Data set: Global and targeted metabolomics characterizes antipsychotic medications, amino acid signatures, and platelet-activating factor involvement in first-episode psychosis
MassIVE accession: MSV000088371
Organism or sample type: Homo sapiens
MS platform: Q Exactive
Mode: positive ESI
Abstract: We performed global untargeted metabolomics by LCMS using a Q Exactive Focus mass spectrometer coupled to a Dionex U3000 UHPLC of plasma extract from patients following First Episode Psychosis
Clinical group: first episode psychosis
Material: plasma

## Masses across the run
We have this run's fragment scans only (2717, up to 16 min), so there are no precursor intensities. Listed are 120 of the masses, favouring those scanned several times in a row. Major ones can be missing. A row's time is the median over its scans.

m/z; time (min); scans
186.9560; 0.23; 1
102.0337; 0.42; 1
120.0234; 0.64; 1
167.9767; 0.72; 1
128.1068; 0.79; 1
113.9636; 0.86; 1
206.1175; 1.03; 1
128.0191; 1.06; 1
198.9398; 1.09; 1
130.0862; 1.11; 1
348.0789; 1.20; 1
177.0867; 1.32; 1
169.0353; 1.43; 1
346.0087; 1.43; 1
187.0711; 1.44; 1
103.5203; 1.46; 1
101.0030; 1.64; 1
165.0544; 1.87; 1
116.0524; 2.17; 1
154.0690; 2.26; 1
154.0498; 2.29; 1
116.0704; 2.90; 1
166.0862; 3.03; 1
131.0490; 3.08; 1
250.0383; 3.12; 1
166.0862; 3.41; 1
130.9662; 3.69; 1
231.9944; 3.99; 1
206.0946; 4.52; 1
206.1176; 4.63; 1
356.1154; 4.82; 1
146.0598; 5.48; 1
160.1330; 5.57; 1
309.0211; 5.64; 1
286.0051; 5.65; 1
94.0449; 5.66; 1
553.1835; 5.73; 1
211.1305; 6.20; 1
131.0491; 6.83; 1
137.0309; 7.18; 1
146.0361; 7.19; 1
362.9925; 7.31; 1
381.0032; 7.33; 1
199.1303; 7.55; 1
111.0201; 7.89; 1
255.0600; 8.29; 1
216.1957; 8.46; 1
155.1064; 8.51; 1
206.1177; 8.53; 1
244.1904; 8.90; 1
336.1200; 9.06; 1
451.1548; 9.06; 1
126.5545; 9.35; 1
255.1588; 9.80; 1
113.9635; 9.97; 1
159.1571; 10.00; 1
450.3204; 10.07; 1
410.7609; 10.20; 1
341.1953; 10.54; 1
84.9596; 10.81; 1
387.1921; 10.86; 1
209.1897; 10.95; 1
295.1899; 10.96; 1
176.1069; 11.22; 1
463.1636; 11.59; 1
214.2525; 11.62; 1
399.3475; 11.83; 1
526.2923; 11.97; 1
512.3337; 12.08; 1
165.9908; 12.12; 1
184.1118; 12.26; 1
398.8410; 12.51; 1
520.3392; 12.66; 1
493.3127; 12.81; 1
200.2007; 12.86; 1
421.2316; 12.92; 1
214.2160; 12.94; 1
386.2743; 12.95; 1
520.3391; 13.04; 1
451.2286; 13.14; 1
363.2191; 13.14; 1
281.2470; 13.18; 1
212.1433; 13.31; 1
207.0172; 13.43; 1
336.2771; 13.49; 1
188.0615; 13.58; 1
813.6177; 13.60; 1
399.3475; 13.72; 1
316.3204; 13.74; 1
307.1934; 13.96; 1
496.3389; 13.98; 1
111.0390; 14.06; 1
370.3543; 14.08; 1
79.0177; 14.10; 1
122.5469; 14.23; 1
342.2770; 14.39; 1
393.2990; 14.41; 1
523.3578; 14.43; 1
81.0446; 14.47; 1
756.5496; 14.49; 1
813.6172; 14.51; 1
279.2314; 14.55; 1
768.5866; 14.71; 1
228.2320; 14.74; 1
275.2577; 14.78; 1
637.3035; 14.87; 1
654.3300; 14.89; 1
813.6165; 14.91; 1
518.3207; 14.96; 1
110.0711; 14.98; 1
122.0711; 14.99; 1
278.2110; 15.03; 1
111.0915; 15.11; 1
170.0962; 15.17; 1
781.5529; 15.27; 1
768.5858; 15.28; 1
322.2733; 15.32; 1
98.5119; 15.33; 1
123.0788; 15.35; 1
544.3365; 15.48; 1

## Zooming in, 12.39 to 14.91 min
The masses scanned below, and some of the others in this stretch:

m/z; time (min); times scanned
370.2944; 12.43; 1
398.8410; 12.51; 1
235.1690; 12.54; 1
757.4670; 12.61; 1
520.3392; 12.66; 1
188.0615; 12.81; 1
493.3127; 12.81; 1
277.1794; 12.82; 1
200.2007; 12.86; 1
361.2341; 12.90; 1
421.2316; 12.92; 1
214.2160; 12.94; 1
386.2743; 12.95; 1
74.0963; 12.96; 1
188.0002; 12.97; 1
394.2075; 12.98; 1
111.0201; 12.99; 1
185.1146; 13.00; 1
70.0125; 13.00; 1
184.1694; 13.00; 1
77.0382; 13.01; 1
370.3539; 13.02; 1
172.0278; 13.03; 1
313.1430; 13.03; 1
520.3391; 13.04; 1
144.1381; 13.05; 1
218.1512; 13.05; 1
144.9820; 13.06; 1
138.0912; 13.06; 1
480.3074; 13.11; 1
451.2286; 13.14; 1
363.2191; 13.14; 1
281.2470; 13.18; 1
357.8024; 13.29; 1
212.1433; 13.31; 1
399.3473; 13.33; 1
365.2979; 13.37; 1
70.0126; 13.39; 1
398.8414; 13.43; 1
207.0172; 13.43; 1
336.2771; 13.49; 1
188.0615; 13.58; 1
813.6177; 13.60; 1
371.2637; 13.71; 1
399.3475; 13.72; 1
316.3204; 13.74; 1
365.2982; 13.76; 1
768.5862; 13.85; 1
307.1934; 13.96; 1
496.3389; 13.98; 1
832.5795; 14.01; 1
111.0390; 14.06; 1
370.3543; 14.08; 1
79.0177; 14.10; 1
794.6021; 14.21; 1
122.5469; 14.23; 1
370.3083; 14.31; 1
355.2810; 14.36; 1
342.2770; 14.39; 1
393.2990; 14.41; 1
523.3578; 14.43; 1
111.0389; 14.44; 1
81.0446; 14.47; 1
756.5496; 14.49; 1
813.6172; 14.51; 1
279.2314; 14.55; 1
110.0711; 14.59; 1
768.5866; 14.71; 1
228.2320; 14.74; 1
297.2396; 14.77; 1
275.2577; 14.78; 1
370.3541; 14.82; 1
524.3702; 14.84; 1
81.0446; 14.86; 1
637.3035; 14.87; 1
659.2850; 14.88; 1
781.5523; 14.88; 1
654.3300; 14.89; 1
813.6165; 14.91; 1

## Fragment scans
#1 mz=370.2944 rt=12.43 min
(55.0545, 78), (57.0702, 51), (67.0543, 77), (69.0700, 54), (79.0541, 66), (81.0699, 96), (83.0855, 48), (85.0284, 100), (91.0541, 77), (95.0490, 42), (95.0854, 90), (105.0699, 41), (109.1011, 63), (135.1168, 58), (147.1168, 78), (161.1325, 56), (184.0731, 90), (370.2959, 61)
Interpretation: By mass alone: 161.1325 C12H17+, 147.1168 C11H15+, 135.1168 C10H15+, 109.1011 C8H13+, 105.0699 C8H9+, 95.0854 C7H11+, 91.0541 C7H7+, 85.0284 C4H5O2+, 83.0855 C6H11+, 81.0699 C6H9+, 79.0541 C6H7+, 69.0700 C5H9+, 67.0543 C5H7+, 57.0702 C4H9+, 55.0545 C4H7+. Possible markers: 91.0541 (benzyl or tropylium).

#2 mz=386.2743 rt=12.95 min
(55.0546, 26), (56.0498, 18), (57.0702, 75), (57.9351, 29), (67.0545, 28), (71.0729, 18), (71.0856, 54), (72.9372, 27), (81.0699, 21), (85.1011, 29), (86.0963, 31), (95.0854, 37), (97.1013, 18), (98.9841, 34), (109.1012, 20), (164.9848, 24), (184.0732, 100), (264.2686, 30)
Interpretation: By mass alone: 109.1012 C8H13+, 97.1013 C7H13+, 95.0854 C7H11+, 86.0963 C5H12N+, 85.1011 C6H13+, 81.0699 C6H9+, 71.0856 C5H11+, 67.0545 C5H7+, 57.0702 C4H9+, 56.0498 C3H6N+, 55.0546 C4H7+.

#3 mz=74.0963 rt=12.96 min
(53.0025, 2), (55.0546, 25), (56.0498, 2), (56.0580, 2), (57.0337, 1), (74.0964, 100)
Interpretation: Tentative composition C4H12N+.

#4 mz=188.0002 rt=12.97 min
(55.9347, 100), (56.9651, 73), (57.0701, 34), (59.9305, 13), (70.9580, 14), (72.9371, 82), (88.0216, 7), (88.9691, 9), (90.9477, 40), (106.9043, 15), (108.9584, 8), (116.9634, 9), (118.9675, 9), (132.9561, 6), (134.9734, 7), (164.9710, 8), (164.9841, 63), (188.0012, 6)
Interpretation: Reads as inorganic or metal-containing ion.

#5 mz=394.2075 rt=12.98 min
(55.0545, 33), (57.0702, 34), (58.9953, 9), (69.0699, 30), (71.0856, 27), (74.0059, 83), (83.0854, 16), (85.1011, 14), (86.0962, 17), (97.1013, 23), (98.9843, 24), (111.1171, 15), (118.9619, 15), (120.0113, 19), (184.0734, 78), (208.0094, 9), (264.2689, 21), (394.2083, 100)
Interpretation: By mass alone: 111.1171 C8H15+, 97.1013 C7H13+, 86.0962 C5H12N+, 85.1011 C6H13+, 83.0854 C6H11+, 71.0856 C5H11+, 69.0699 C5H9+, 57.0702 C4H9+, 55.0545 C4H7+. Tentative formulas, best first: C18H36NO4S2+, score 0.18.

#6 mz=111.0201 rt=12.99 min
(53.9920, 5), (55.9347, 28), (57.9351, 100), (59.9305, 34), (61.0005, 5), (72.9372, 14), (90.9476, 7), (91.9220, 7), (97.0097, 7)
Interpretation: Reads as inorganic or metal-containing ion.

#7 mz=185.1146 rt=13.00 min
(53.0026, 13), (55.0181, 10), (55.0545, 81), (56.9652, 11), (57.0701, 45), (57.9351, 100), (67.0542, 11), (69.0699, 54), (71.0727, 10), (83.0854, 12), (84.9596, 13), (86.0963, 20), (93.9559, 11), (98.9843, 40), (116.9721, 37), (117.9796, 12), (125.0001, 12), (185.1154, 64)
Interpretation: By mass alone: 57.0701 C4H9+.

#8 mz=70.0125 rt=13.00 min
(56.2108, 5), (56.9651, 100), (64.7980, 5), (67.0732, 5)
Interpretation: Reads as inorganic or metal-containing ion. A better scan would help confirm this.

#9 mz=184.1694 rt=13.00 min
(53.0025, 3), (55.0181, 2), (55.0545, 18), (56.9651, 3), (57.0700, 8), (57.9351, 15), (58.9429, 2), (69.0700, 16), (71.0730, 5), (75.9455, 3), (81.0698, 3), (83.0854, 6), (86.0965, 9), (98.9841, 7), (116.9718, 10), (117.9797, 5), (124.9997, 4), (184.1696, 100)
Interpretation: Tentative composition C11H22NO+.
Peak assignments: 53.0025: C3HO+ | 55.0181: C3H3O+ | 55.0545: C4H7+ | 57.0700: C4H9+ | 69.0700: C5H9+ | 81.0698: C6H9+ | 83.0854: C6H11+ | 86.0965: C5H12N+ (C6H10O lost) | 184.1696: C11H22NO+ precursor

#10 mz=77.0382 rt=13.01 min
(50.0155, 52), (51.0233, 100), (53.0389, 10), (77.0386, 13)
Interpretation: Tentative composition C6H5+.
Peak assignments: 50.0155: C4H2+• | 51.0233: C4H3+ (C2H2 lost) | 77.0386: C6H5+ precursor

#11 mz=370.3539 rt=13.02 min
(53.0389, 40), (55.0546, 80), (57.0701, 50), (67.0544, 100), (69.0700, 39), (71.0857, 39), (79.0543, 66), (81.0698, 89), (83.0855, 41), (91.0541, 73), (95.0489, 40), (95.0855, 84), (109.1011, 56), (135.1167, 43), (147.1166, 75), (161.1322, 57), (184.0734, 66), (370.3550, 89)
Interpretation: By mass alone: 161.1322 C12H17+, 147.1166 C11H15+, 135.1167 C10H15+, 109.1011 C8H13+, 95.0855 C7H11+, 91.0541 C7H7+, 83.0855 C6H11+, 81.0698 C6H9+, 79.0543 C6H7+, 71.0857 C5H11+, 69.0700 C5H9+, 67.0544 C5H7+, 57.0701 C4H9+, 55.0546 C4H7+, 53.0389 C4H5+. Possible markers: 91.0541 (benzyl or tropylium).

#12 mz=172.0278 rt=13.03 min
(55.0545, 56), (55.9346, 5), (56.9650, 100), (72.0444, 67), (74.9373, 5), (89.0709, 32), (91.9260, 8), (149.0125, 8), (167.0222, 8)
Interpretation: By mass alone: 55.0545 C4H7+.

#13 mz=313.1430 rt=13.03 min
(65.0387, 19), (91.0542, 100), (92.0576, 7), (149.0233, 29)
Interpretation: Likely Benzyl butyl phthalate, CCCCOC(=O)c1ccccc1C(=O)OCc1ccccc1 or a close isomer (C19H20O4, [M+H]+).
Peak assignments: 65.0387: C5H5+ | 91.0542: C7H7+ | 149.0233: C8H5O3+

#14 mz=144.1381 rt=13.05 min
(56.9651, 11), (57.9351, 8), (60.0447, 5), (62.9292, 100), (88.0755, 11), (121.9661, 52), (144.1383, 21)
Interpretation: Ion formula C8H18NO+; adduct and structure open. A better scan would help confirm this. Much of the strong signal is not assigned to this ion.

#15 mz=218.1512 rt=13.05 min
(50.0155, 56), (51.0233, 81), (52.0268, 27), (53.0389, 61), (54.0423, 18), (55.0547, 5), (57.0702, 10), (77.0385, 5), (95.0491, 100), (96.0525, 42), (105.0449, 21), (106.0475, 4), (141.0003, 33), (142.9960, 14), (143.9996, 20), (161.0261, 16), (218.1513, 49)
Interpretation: C12H21NNaO+; most likely C12H21NO as [M+Na]+. No structure assigned. This ion alone may not settle the call.
Peak assignments: 50.0155: C4H2+• | 51.0233: C4H3+ | 53.0389: C4H5+ | 55.0547: C4H7+ | 57.0702: C4H9+ | 77.0385: C6H5+ | 95.0491: C6H7O+ | 218.1513: C12H21NNaO+ precursor

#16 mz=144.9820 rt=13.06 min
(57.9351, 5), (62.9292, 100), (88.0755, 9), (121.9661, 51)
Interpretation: Reads as inorganic or metal-containing ion.

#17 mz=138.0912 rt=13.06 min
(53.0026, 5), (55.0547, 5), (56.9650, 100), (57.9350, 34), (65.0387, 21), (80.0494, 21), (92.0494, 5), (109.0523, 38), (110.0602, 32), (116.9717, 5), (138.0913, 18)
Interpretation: Ion formula C8H12NO+; adduct and structure open. Much of the strong signal is not assigned to this ion.

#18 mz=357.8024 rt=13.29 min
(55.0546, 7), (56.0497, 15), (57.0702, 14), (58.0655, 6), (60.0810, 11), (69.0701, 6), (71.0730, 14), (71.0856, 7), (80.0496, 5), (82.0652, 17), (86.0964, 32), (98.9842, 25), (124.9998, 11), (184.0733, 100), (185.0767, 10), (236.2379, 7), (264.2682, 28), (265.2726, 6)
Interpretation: By mass alone: 86.0964 C5H12N+, 82.0652 C5H8N+, 80.0496 C5H6N+, 71.0856 C5H11+, 69.0701 C5H9+, 60.0810 C3H10N+, 58.0655 C3H8N+, 57.0702 C4H9+, 56.0497 C3H6N+, 55.0546 C4H7+.

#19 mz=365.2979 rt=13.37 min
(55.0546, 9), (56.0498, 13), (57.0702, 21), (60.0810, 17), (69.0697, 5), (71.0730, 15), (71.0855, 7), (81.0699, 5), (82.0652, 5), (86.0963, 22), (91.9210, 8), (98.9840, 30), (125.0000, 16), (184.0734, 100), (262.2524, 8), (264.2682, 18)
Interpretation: By mass alone: 86.0963 C5H12N+, 71.0855 C5H11+, 69.0697 C5H9+, 60.0810 C3H10N+, 57.0702 C4H9+, 56.0498 C3H6N+, 55.0546 C4H7+.

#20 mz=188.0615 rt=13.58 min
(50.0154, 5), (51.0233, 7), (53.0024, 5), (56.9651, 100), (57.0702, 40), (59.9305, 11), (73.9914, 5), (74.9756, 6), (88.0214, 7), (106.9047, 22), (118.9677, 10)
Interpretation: Unassigned.

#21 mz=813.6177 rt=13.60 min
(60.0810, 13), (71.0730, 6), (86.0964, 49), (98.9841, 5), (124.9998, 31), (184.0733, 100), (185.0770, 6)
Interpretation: Tentatively the lipid PC 38:3 (C46H86NO8P, [M+H]+). What was isolated is the M+1 isotope of that ion.

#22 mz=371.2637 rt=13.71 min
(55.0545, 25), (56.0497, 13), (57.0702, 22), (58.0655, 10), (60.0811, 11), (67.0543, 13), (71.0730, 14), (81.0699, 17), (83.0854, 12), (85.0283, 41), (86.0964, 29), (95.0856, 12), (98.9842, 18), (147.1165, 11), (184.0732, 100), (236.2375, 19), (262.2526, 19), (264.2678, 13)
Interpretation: By mass alone: 147.1165 C11H15+, 95.0856 C7H11+, 86.0964 C5H12N+, 85.0283 C4H5O2+, 83.0854 C6H11+, 81.0699 C6H9+, 67.0543 C5H7+, 60.0811 C3H10N+, 58.0655 C3H8N+, 57.0702 C4H9+, 56.0497 C3H6N+, 55.0545 C4H7+. Possible markers: 85.0283 (the acylcarnitine marker).

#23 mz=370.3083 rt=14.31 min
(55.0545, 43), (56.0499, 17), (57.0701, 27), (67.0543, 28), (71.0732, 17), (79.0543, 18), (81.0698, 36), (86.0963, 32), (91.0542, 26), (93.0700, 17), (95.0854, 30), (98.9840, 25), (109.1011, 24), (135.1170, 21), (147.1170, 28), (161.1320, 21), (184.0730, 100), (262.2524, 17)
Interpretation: By mass alone: 161.1320 C12H17+, 147.1170 C11H15+, 135.1170 C10H15+, 109.1011 C8H13+, 95.0854 C7H11+, 93.0700 C7H9+, 91.0542 C7H7+, 86.0963 C5H12N+, 81.0698 C6H9+, 79.0543 C6H7+, 67.0543 C5H7+, 57.0701 C4H9+, 56.0499 C3H6N+, 55.0545 C4H7+. Possible markers: 91.0542 (benzyl or tropylium).

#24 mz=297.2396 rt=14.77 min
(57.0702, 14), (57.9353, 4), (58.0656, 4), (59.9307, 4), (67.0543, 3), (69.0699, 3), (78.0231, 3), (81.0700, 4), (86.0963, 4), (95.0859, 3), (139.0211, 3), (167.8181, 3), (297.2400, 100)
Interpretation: By mass alone: 95.0859 C7H11+, 86.0963 C5H12N+, 81.0700 C6H9+, 69.0699 C5H9+, 67.0543 C5H7+, 58.0656 C3H8N+, 57.0702 C4H9+. Possible markers: 86.0963 (leucine or isoleucine immonium).

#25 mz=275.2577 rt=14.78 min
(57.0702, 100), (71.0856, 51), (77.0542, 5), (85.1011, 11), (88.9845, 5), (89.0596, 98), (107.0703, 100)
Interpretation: Likely 2-(2-dodecoxyethoxy)ethanol, CCCCCCCCCCCCOCCOCCO or a close isomer (C16H34O3, [M+H]+).
Peak assignments: 57.0702: C4H9+ | 71.0856: C5H11+ | 85.1011: C6H13+ | 107.0703: C4H11O3+

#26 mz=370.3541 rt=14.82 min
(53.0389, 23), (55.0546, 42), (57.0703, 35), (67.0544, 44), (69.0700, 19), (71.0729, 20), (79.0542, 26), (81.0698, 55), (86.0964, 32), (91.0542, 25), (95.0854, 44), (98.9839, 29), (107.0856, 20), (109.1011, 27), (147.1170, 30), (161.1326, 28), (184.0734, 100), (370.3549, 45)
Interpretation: By mass alone: 161.1326 C12H17+, 147.1170 C11H15+, 109.1011 C8H13+, 107.0856 C8H11+, 95.0854 C7H11+, 91.0542 C7H7+, 86.0964 C5H12N+, 81.0698 C6H9+, 79.0542 C6H7+, 69.0700 C5H9+, 67.0544 C5H7+, 57.0703 C4H9+, 55.0546 C4H7+, 53.0389 C4H5+. Possible markers: 91.0542 (benzyl or tropylium).

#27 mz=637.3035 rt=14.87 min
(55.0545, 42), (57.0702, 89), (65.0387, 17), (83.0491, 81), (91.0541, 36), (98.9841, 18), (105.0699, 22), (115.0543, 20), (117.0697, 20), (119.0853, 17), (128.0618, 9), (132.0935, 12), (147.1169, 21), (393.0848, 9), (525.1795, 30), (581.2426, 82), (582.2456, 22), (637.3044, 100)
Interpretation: [M+H]+ of C33H50O8P2; best candidate, uncertain: CC(C)(C)c1ccc(OP2(=O)OCC3(CO2)COP(=O)(Oc2ccc(C(C)(C)C)cc2C(C)(C)C)OC3)c(C(C)(C)C)c1.
Candidates for C33H50O8P2 [M+H]+, with the chance of each: CC(C)(C)c1ccc(OP2(=O)OCC3(CO2)COP(=O)(Oc2ccc(C(C)(C)C)cc2C(C)(C)C)OC3)c(C(C)(C)C)c1 0.68 | not listed 0.32
Peak assignments: 55.0545: C4H7+ | 57.0702: C4H9+ | 65.0387: C5H5+ | 83.0491: C5H7O+ | 91.0541: C7H7+ | 98.9841: H4O4P+ | 105.0699: C8H9+ | 115.0543: C9H7+ | 117.0697: C9H9+ | 119.0853: C9H11+ | 128.0618: C10H8+• | 132.0935: C10H12+• | 147.1169: C11H15+ | 393.0848: C15H23O8P2+ | 525.1795: C25H35O8P2+ | 581.2426: C29H43O8P2+ (C4H8 lost) | 637.3044: C33H51O8P2+ precursor

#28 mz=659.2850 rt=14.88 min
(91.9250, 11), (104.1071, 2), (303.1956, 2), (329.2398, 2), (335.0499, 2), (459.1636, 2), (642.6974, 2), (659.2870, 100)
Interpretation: Comes out with scan 27, and the two masses fit one molecule, C33H50O8P2, as [M+H]+ there and [M+Na]+ here. So this ion is probably C33H50NaO8P2+.

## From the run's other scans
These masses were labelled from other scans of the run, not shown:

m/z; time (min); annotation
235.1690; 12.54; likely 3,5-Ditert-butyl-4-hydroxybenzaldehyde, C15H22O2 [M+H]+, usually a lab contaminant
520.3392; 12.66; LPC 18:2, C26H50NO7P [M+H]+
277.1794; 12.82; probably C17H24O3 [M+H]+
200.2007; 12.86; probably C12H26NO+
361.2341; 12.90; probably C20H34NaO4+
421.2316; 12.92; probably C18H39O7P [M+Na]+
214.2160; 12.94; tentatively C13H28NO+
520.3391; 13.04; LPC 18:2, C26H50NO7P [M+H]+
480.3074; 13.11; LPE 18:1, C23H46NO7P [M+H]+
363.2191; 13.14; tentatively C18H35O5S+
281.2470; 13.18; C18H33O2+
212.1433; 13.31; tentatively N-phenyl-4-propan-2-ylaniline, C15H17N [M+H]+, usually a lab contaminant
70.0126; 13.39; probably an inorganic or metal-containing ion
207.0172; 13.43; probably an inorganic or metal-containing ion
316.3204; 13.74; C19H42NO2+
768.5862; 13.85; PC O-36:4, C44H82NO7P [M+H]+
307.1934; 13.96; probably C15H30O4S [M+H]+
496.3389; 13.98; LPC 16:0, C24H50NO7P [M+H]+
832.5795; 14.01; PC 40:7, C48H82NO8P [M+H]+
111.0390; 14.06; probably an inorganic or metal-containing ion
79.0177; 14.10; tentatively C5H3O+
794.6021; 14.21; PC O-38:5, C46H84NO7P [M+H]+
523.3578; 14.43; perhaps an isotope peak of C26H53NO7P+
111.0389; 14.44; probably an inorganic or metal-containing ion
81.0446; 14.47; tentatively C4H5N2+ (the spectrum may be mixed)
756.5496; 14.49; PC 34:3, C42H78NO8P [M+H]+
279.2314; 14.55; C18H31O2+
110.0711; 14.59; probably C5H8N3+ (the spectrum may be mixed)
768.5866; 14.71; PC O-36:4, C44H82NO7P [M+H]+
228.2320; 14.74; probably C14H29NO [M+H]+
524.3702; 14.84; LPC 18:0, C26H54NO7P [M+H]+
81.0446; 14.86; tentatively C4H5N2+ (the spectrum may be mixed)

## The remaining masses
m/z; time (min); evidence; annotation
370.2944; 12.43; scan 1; no label
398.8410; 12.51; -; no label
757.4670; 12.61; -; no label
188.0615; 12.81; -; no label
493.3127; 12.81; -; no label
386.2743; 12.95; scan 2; no label
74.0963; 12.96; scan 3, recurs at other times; tentatively C4H12N+ (perhaps background, or a peak's tail)
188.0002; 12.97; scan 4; probably an inorganic or metal-containing ion
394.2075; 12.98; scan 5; no label
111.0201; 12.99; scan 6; probably an inorganic or metal-containing ion
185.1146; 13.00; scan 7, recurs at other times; no label (perhaps background, or a peak's tail)
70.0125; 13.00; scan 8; probably an inorganic or metal-containing ion
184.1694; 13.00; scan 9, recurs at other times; tentatively C11H22NO+ (perhaps background, or a peak's tail)
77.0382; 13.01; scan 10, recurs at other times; tentatively C6H5+ (perhaps background, or a peak's tail)
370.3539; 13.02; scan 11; no label
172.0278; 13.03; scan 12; no label
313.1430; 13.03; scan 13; likely Benzyl butyl phthalate or an isomer, C19H20O4 [M+H]+, usually a lab contaminant
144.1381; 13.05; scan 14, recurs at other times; probably C8H18NO+ (the spectrum may be mixed) (perhaps background, or a peak's tail)
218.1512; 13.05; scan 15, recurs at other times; probably C12H21NO [M+Na]+ (perhaps background, or a peak's tail)
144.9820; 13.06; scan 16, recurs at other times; probably an inorganic or metal-containing ion (perhaps background, or a peak's tail)
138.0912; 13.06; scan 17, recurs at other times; probably C8H12NO+ (the spectrum may be mixed) (perhaps background, or a peak's tail)
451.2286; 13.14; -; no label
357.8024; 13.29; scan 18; no label
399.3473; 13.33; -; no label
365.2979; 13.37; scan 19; no label
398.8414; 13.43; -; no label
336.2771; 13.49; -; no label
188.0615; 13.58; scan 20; no label
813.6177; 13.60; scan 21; perhaps an isotope peak of C46H87NO8P+
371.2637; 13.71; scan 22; no label
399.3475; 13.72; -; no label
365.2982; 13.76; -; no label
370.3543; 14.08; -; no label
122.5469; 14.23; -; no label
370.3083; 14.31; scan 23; no label
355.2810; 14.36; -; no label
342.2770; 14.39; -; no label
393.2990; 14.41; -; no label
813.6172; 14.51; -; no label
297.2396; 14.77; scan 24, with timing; probably [M+Na]+ of the molecule that gives 275.2577 (likely 2-(2-dodecoxyethoxy)ethanol or an isomer), usually a lab contaminant
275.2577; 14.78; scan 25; likely 2-(2-dodecoxyethoxy)ethanol or an isomer, C16H34O3 [M+H]+, usually a lab contaminant
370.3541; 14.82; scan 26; no label
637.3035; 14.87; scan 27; tentatively CC(C)(C)c1ccc(OP2(=O)OCC3(CO2)COP(=O)(Oc2ccc(C(C)(C)C)cc2C(C)(C)C)OC3)c(C(C)(C)C)c1, C33H50O8P2 [M+H]+, usually a lab contaminant
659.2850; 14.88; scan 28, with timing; probably [M+Na]+ of the molecule that gives 637.3035 (C33H50O8P2), usually a lab contaminant
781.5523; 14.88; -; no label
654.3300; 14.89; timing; probably [M+NH4]+ of the molecule that gives 637.3035 (C33H50O8P2), usually a lab contaminant
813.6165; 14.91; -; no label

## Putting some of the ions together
- At 14.78 min, 2 masses probably come from one molecule, likely 2-(2-dodecoxyethoxy)ethanol or an isomer (C16H34O3), usually a lab contaminant: 275.2577 [M+H]+ and 297.2396 [M+Na]+.
- At 14.87 min, 3 masses probably come from one molecule, tentatively CC(C)(C)c1ccc(OP2(=O)OCC3(CO2)COP(=O)(Oc2ccc(C(C)(C)C)cc2C(C)(C)C)OC3)c(C(C)(C)C)c1 (C33H50O8P2), usually a lab contaminant: 637.3035 [M+H]+, 659.2850 [M+Na]+ and 654.3300 [M+NH4]+.